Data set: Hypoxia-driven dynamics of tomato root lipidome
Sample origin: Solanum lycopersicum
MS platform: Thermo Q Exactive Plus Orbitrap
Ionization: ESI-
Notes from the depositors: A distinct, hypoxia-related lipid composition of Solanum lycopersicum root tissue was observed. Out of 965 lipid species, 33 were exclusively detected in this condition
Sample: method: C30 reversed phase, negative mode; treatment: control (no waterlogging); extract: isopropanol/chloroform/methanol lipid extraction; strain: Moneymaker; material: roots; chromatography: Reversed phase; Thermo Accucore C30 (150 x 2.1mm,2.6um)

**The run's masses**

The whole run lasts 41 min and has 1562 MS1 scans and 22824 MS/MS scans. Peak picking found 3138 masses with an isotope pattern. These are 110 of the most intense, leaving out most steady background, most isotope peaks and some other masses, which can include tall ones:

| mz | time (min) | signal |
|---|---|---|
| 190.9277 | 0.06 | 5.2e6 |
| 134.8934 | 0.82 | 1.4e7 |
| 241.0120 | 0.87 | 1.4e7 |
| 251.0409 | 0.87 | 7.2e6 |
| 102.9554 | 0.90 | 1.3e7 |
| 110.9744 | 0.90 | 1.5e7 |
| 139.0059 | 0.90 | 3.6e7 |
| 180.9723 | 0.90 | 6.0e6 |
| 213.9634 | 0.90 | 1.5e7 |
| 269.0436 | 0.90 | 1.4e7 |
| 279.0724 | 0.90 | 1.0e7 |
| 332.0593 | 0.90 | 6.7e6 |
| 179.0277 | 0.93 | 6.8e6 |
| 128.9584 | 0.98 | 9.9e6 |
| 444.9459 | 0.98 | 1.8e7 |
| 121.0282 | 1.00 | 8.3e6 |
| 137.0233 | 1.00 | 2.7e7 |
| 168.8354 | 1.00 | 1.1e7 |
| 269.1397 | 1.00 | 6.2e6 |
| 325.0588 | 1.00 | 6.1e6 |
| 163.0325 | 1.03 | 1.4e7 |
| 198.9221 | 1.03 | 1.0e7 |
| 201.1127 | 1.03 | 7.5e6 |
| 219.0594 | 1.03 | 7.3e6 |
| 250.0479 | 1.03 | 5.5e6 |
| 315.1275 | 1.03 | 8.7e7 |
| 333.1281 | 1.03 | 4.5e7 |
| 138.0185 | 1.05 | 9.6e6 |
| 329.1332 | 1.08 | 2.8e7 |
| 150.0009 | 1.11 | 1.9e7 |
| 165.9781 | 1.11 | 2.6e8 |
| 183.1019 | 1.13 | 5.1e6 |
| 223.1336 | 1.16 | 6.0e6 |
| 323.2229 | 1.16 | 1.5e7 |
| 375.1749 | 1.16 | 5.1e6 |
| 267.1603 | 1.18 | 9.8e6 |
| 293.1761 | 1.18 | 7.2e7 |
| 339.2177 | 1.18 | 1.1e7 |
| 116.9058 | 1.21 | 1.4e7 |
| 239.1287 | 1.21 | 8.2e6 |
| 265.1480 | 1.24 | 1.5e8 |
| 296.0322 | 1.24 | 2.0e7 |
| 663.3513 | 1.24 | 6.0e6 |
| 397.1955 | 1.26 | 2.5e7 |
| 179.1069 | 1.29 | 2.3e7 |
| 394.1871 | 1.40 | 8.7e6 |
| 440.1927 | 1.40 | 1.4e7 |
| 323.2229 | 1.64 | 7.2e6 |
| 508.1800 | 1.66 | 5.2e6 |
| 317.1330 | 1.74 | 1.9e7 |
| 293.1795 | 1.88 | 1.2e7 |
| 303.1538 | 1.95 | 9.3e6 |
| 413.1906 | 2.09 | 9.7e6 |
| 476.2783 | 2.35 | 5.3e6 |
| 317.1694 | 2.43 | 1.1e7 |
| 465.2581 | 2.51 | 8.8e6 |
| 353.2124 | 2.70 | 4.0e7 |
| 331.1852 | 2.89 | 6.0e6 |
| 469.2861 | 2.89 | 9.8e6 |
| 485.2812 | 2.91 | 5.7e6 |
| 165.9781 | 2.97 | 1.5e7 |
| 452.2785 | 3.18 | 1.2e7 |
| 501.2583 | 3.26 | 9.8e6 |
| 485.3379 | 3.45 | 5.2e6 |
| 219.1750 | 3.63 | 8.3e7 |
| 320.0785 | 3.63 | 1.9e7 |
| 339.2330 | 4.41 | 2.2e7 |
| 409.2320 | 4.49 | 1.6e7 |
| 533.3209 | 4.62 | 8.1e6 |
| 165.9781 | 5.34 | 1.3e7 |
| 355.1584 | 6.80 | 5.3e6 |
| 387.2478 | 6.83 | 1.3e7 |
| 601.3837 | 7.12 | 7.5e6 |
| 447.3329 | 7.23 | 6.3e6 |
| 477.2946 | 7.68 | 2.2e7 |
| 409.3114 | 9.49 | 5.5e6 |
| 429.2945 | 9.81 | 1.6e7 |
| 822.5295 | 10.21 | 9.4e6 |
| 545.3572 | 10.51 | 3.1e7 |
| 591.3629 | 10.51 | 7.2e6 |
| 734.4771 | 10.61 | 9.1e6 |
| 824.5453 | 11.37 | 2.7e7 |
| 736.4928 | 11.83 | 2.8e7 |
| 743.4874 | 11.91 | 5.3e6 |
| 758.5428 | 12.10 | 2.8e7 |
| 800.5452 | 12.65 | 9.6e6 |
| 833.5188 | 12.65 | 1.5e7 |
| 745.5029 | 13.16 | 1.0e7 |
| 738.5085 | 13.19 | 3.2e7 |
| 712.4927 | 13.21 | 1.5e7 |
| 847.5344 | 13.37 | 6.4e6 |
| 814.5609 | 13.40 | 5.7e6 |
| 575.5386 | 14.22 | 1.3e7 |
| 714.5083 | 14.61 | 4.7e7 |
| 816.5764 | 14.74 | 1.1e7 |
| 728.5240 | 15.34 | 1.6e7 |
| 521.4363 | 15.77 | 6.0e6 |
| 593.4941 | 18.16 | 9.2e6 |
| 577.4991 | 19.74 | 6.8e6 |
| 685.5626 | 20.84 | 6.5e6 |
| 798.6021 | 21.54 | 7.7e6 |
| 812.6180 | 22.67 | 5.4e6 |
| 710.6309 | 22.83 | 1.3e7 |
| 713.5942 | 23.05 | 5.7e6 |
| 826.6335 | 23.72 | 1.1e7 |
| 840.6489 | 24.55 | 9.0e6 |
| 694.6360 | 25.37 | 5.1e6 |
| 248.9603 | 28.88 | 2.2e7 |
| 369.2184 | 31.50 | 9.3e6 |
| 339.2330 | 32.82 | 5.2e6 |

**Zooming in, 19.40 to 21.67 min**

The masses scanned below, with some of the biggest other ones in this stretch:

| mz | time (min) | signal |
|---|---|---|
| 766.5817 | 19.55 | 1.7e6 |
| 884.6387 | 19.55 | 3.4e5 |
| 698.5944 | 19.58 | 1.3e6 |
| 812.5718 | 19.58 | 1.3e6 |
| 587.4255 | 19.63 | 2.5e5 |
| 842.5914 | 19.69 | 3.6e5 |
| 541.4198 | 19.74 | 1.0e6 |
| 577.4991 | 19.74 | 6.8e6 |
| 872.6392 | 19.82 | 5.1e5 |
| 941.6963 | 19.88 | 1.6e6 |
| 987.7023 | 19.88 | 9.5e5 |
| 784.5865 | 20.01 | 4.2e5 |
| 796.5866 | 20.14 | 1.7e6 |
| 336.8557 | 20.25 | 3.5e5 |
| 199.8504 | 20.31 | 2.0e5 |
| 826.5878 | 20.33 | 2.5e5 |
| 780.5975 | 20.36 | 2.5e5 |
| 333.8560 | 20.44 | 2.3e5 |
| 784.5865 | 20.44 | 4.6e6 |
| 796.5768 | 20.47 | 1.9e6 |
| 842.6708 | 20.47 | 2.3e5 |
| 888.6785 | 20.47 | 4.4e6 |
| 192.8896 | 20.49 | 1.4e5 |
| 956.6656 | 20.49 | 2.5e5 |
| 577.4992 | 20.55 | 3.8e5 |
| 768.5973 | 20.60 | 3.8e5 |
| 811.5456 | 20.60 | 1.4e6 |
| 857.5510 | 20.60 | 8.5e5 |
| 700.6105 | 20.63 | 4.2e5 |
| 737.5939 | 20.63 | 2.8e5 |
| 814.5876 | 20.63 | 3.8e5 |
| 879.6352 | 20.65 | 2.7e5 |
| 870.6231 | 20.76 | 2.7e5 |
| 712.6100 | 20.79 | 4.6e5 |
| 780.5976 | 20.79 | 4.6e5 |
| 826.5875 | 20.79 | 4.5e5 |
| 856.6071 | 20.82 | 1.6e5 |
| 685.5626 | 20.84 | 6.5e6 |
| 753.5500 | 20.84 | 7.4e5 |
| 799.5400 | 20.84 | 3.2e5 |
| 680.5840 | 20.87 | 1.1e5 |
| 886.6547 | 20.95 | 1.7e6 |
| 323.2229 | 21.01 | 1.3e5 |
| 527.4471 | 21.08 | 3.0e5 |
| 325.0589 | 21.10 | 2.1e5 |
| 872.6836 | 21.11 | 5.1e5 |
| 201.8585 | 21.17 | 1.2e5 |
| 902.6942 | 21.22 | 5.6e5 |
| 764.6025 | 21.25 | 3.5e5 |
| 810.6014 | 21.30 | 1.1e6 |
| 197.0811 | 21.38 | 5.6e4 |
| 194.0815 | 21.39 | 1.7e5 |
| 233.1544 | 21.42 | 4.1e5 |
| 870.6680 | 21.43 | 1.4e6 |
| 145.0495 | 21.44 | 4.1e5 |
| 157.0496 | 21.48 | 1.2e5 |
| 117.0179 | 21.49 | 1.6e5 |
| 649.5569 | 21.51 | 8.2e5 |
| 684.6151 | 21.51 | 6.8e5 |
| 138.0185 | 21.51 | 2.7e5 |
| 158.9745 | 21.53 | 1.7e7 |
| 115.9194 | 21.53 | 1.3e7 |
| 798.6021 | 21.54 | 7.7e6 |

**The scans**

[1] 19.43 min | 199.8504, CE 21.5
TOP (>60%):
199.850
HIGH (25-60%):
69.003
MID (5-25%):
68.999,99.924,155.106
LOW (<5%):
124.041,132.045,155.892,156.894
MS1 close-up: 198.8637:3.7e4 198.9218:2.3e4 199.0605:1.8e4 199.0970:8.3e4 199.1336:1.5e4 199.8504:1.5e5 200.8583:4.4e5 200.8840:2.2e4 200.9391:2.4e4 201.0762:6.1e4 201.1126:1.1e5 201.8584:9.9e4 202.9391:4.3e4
Reads as inorganic or metal-containing ion. A better scan would help confirm this.

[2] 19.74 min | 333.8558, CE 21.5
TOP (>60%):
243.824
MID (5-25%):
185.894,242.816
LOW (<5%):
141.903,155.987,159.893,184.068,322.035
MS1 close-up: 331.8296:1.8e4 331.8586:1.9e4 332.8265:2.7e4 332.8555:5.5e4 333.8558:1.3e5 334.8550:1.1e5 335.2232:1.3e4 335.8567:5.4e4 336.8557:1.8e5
Reads as inorganic or metal-containing ion. A better scan would help confirm this.

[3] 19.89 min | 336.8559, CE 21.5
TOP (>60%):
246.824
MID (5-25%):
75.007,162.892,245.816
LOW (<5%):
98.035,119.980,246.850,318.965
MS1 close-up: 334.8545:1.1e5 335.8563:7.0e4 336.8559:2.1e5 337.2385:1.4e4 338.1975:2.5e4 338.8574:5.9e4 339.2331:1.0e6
Reads as inorganic or metal-containing ion.

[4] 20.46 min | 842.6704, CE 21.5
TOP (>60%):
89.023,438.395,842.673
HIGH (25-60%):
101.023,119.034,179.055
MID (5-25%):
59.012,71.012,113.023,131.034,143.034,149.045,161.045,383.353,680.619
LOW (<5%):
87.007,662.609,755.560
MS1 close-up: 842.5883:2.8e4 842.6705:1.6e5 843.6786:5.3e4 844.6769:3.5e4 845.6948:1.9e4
[M-H]- of HexCer 42:1;O4, C48H93NO10.

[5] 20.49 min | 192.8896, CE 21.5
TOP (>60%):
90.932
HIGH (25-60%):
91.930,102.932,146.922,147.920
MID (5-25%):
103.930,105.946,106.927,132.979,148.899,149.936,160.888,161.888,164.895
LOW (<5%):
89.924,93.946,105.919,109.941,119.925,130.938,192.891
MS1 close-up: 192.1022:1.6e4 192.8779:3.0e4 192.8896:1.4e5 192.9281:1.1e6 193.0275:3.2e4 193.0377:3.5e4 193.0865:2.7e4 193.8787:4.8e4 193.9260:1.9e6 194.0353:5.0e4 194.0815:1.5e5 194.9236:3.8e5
Reads as inorganic or metal-containing ion. The spectrum may be mixed.

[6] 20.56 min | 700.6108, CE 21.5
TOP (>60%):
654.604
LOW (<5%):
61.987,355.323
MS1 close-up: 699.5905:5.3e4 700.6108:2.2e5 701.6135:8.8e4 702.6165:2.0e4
Best ion formula, uncertain: C41H82NO7-. Likely class: Sphingolipids.
Annotated peaks: 654.604 C40H80NO5- (loss of CH2O2)

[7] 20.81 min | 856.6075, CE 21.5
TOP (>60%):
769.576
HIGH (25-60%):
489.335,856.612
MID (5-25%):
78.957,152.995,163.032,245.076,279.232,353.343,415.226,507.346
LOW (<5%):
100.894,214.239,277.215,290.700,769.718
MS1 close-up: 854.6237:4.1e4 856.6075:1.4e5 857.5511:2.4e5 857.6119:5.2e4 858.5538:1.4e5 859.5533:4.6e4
Likely formula C47H88NO10P ([M-H]-, ion C47H87NO10P-). Likely class: Glycerophospholipids.
Annotated peaks: 856.612 precursor; 769.576 C44H82O8P- (loss of C3H5NO2); 507.346 C26H52O7P-; 489.335 C26H50O6P-; 415.226 C21H36O6P-; 353.343 C23H45O2-; 279.232 C18H31O2-; 152.995 C3H6O5P-

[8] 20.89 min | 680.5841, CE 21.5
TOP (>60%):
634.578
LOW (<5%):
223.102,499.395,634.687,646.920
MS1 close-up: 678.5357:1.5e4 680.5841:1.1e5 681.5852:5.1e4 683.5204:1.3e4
Composition C41H78NO6-; not identified further.
Annotated peaks: 634.578 C40H76NO4- (loss of CH2O2)

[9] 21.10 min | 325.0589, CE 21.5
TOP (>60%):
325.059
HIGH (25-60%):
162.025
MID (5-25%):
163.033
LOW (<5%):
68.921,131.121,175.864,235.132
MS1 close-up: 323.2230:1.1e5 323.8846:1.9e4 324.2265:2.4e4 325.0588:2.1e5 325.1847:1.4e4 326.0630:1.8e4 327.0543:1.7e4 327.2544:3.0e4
Best ion formula, uncertain: C16H13N4S2-.

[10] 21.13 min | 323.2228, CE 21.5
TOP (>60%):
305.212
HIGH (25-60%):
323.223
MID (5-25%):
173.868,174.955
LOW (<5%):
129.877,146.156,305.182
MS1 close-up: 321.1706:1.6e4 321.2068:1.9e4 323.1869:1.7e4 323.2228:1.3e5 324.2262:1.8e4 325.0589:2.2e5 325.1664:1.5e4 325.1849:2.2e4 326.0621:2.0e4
Composition C19H31O4-; not identified further. A better scan would help confirm this.
Annotated peaks: 323.223 precursor; 305.212 C19H29O3- (loss of H2O)

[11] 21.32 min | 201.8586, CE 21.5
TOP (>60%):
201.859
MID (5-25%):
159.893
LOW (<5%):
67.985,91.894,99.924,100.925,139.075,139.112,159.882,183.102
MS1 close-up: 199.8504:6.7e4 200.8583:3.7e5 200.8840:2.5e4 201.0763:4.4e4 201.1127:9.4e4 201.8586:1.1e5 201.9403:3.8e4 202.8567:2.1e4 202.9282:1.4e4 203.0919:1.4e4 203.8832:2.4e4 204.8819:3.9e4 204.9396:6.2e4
Reads as inorganic or metal-containing ion. The spectrum may be mixed.

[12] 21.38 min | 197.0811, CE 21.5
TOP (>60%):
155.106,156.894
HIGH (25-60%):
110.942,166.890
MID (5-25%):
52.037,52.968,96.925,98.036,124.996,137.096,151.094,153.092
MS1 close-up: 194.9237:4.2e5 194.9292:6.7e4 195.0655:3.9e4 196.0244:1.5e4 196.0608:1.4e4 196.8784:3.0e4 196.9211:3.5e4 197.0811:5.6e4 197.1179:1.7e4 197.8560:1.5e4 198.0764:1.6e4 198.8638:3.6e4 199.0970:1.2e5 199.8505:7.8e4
Formula: undetermined. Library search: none. The spectrum may be mixed.

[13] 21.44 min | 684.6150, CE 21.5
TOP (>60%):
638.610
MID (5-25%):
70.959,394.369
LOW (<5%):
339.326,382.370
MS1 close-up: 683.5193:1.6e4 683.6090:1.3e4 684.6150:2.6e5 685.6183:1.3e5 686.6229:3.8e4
Composition C41H82NO6-; not identified further. Likely class: Sphingolipids.
Annotated peaks: 638.610 C40H80NO4- (loss of CH2O2); 394.369 C25H48NO2-

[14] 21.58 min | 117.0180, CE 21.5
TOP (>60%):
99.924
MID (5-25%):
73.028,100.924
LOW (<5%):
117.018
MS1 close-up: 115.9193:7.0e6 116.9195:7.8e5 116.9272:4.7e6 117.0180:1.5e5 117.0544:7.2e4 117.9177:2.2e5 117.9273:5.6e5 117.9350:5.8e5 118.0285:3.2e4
Reads as inorganic or metal-containing ion. The spectrum may be mixed.

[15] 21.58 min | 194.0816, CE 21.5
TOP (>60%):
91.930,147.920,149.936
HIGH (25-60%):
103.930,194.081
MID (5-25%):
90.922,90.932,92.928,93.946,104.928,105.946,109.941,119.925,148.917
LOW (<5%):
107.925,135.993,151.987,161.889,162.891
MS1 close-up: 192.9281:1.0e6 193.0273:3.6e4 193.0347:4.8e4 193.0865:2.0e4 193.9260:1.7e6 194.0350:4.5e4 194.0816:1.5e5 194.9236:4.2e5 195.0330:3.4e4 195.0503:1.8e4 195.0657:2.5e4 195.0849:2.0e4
Reads as inorganic or metal-containing ion. The spectrum may be mixed.

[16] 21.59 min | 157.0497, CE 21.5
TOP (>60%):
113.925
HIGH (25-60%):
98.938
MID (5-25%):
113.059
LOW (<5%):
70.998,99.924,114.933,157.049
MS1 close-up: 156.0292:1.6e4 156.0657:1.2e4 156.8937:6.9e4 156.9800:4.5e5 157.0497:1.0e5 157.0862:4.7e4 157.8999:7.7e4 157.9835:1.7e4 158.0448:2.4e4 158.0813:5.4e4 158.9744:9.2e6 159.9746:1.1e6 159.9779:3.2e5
Reads as inorganic or metal-containing ion. The spectrum may be mixed.

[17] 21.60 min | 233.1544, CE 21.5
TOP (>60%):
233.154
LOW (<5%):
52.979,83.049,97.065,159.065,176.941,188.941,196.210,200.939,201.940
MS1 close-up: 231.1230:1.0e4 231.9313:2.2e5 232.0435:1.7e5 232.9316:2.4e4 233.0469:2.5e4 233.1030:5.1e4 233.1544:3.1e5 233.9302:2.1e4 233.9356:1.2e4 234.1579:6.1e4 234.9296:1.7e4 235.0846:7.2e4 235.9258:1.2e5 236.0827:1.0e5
Reads as inorganic or metal-containing ion. A better scan would help confirm this.

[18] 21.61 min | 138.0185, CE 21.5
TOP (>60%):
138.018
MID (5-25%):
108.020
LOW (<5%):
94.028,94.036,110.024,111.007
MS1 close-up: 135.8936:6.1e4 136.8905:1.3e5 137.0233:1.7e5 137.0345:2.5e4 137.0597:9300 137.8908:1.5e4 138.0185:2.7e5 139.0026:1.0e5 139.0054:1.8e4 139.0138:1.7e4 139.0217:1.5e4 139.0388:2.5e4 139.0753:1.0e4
Mass differences fit HCN to 111.007, CO to 110.024, CO2 to 94.028. Formula: undetermined. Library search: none.

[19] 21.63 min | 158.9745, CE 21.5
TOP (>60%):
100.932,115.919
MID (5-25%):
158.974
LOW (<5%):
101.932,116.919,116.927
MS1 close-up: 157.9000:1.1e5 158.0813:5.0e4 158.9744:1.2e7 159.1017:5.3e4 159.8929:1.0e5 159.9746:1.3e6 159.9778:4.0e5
Reads as inorganic or metal-containing ion.

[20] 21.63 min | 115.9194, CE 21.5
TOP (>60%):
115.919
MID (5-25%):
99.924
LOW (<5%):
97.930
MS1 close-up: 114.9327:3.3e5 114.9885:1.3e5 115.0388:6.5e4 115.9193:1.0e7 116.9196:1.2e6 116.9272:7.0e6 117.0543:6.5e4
Reads as inorganic or metal-containing ion. A better scan would help confirm this.

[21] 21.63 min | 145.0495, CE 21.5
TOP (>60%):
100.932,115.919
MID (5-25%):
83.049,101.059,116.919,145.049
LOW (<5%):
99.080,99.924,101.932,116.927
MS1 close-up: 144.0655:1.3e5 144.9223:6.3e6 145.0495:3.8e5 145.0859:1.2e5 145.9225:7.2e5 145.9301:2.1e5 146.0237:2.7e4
Reads as inorganic or metal-containing ion. The spectrum may be mixed.

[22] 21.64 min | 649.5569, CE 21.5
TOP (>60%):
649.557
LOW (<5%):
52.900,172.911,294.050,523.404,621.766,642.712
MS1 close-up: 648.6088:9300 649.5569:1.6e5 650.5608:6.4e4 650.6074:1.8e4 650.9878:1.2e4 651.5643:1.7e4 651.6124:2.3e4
Reads as inorganic or metal-containing ion.

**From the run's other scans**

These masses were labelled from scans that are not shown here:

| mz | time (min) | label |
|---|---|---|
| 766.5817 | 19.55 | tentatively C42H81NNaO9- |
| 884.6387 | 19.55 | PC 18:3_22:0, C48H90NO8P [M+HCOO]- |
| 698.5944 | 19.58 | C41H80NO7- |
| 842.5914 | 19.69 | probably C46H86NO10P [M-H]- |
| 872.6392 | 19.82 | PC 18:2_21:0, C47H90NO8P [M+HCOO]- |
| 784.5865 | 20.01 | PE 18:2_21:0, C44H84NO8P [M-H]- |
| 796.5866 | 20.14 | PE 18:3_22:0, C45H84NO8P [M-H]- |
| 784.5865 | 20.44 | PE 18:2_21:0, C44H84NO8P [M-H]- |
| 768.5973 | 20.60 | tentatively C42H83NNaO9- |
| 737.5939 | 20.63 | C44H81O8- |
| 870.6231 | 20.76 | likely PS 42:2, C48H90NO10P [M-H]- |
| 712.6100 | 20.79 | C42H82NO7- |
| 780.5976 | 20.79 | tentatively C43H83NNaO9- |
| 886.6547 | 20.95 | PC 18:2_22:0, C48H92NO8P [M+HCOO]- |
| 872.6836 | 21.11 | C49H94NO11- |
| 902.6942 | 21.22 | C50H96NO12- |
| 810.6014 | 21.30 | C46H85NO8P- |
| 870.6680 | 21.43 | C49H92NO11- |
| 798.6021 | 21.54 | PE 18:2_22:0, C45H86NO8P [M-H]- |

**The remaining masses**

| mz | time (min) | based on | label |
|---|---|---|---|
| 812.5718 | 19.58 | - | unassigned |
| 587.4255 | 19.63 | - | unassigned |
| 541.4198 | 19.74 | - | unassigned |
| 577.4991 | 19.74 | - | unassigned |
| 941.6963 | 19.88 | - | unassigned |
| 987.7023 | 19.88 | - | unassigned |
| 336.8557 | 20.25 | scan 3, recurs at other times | probably an inorganic or metal-containing ion (perhaps background, or a peak's tail) |
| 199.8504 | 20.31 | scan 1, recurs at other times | probably an inorganic or metal-containing ion (perhaps background, or a peak's tail) |
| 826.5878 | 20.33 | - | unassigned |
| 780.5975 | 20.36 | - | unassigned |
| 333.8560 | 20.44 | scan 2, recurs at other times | probably an inorganic or metal-containing ion (perhaps background, or a peak's tail) |
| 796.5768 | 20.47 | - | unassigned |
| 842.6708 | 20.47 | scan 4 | likely HexCer 42:1;O4, C48H93NO10 [M-H]- |
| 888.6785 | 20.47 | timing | probably [M+HCOO]- of the molecule that gives 842.6708 (likely HexCer 42:1;O4) |
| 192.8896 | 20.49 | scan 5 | probably an inorganic or metal-containing ion |
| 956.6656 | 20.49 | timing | probably [M+CF3COO]- of the molecule that gives 842.6708 (likely HexCer 42:1;O4) |
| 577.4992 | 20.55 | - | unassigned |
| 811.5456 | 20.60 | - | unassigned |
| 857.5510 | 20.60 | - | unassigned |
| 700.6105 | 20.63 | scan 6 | tentatively C41H82NO7- |
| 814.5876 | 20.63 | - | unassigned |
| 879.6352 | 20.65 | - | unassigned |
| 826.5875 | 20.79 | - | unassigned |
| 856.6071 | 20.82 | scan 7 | probably C47H88NO10P [M-H]- |
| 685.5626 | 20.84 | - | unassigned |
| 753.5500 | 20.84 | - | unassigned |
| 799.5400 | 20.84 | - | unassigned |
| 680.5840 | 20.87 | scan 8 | C41H78NO6- |
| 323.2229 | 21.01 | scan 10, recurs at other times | probably C19H31O4- (perhaps background, or a peak's tail) |
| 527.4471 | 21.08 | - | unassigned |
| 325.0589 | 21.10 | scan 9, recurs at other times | tentatively C16H13N4S2- (perhaps background, or a peak's tail) |
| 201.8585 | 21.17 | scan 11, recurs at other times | probably an inorganic or metal-containing ion (perhaps background, or a peak's tail) |
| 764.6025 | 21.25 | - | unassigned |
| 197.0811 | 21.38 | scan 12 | unassigned |
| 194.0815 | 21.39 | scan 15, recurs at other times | probably an inorganic or metal-containing ion (perhaps background, or a peak's tail) |
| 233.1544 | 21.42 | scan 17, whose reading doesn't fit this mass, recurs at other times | unassigned (perhaps background, or a peak's tail) |
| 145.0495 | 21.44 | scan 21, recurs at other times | probably an inorganic or metal-containing ion (perhaps background, or a peak's tail) |
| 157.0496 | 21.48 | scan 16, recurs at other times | probably an inorganic or metal-containing ion (perhaps background, or a peak's tail) |
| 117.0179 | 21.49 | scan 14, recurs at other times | probably an inorganic or metal-containing ion (perhaps background, or a peak's tail) |
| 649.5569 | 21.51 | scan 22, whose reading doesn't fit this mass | unassigned |
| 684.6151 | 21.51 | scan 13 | C41H82NO6- |
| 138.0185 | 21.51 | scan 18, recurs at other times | unassigned (perhaps background, or a peak's tail) |
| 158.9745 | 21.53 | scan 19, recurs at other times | probably an inorganic or metal-containing ion (perhaps background, or a peak's tail) |
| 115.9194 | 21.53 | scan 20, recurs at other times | probably an inorganic or metal-containing ion (perhaps background, or a peak's tail) |

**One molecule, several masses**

- At 20.47 min, 3 masses probably come from one molecule, likely HexCer 42:1;O4 (C48H93NO10): 842.6708 [M-H]-, 888.6785 [M+HCOO]- and 956.6656 [M+CF3COO]-.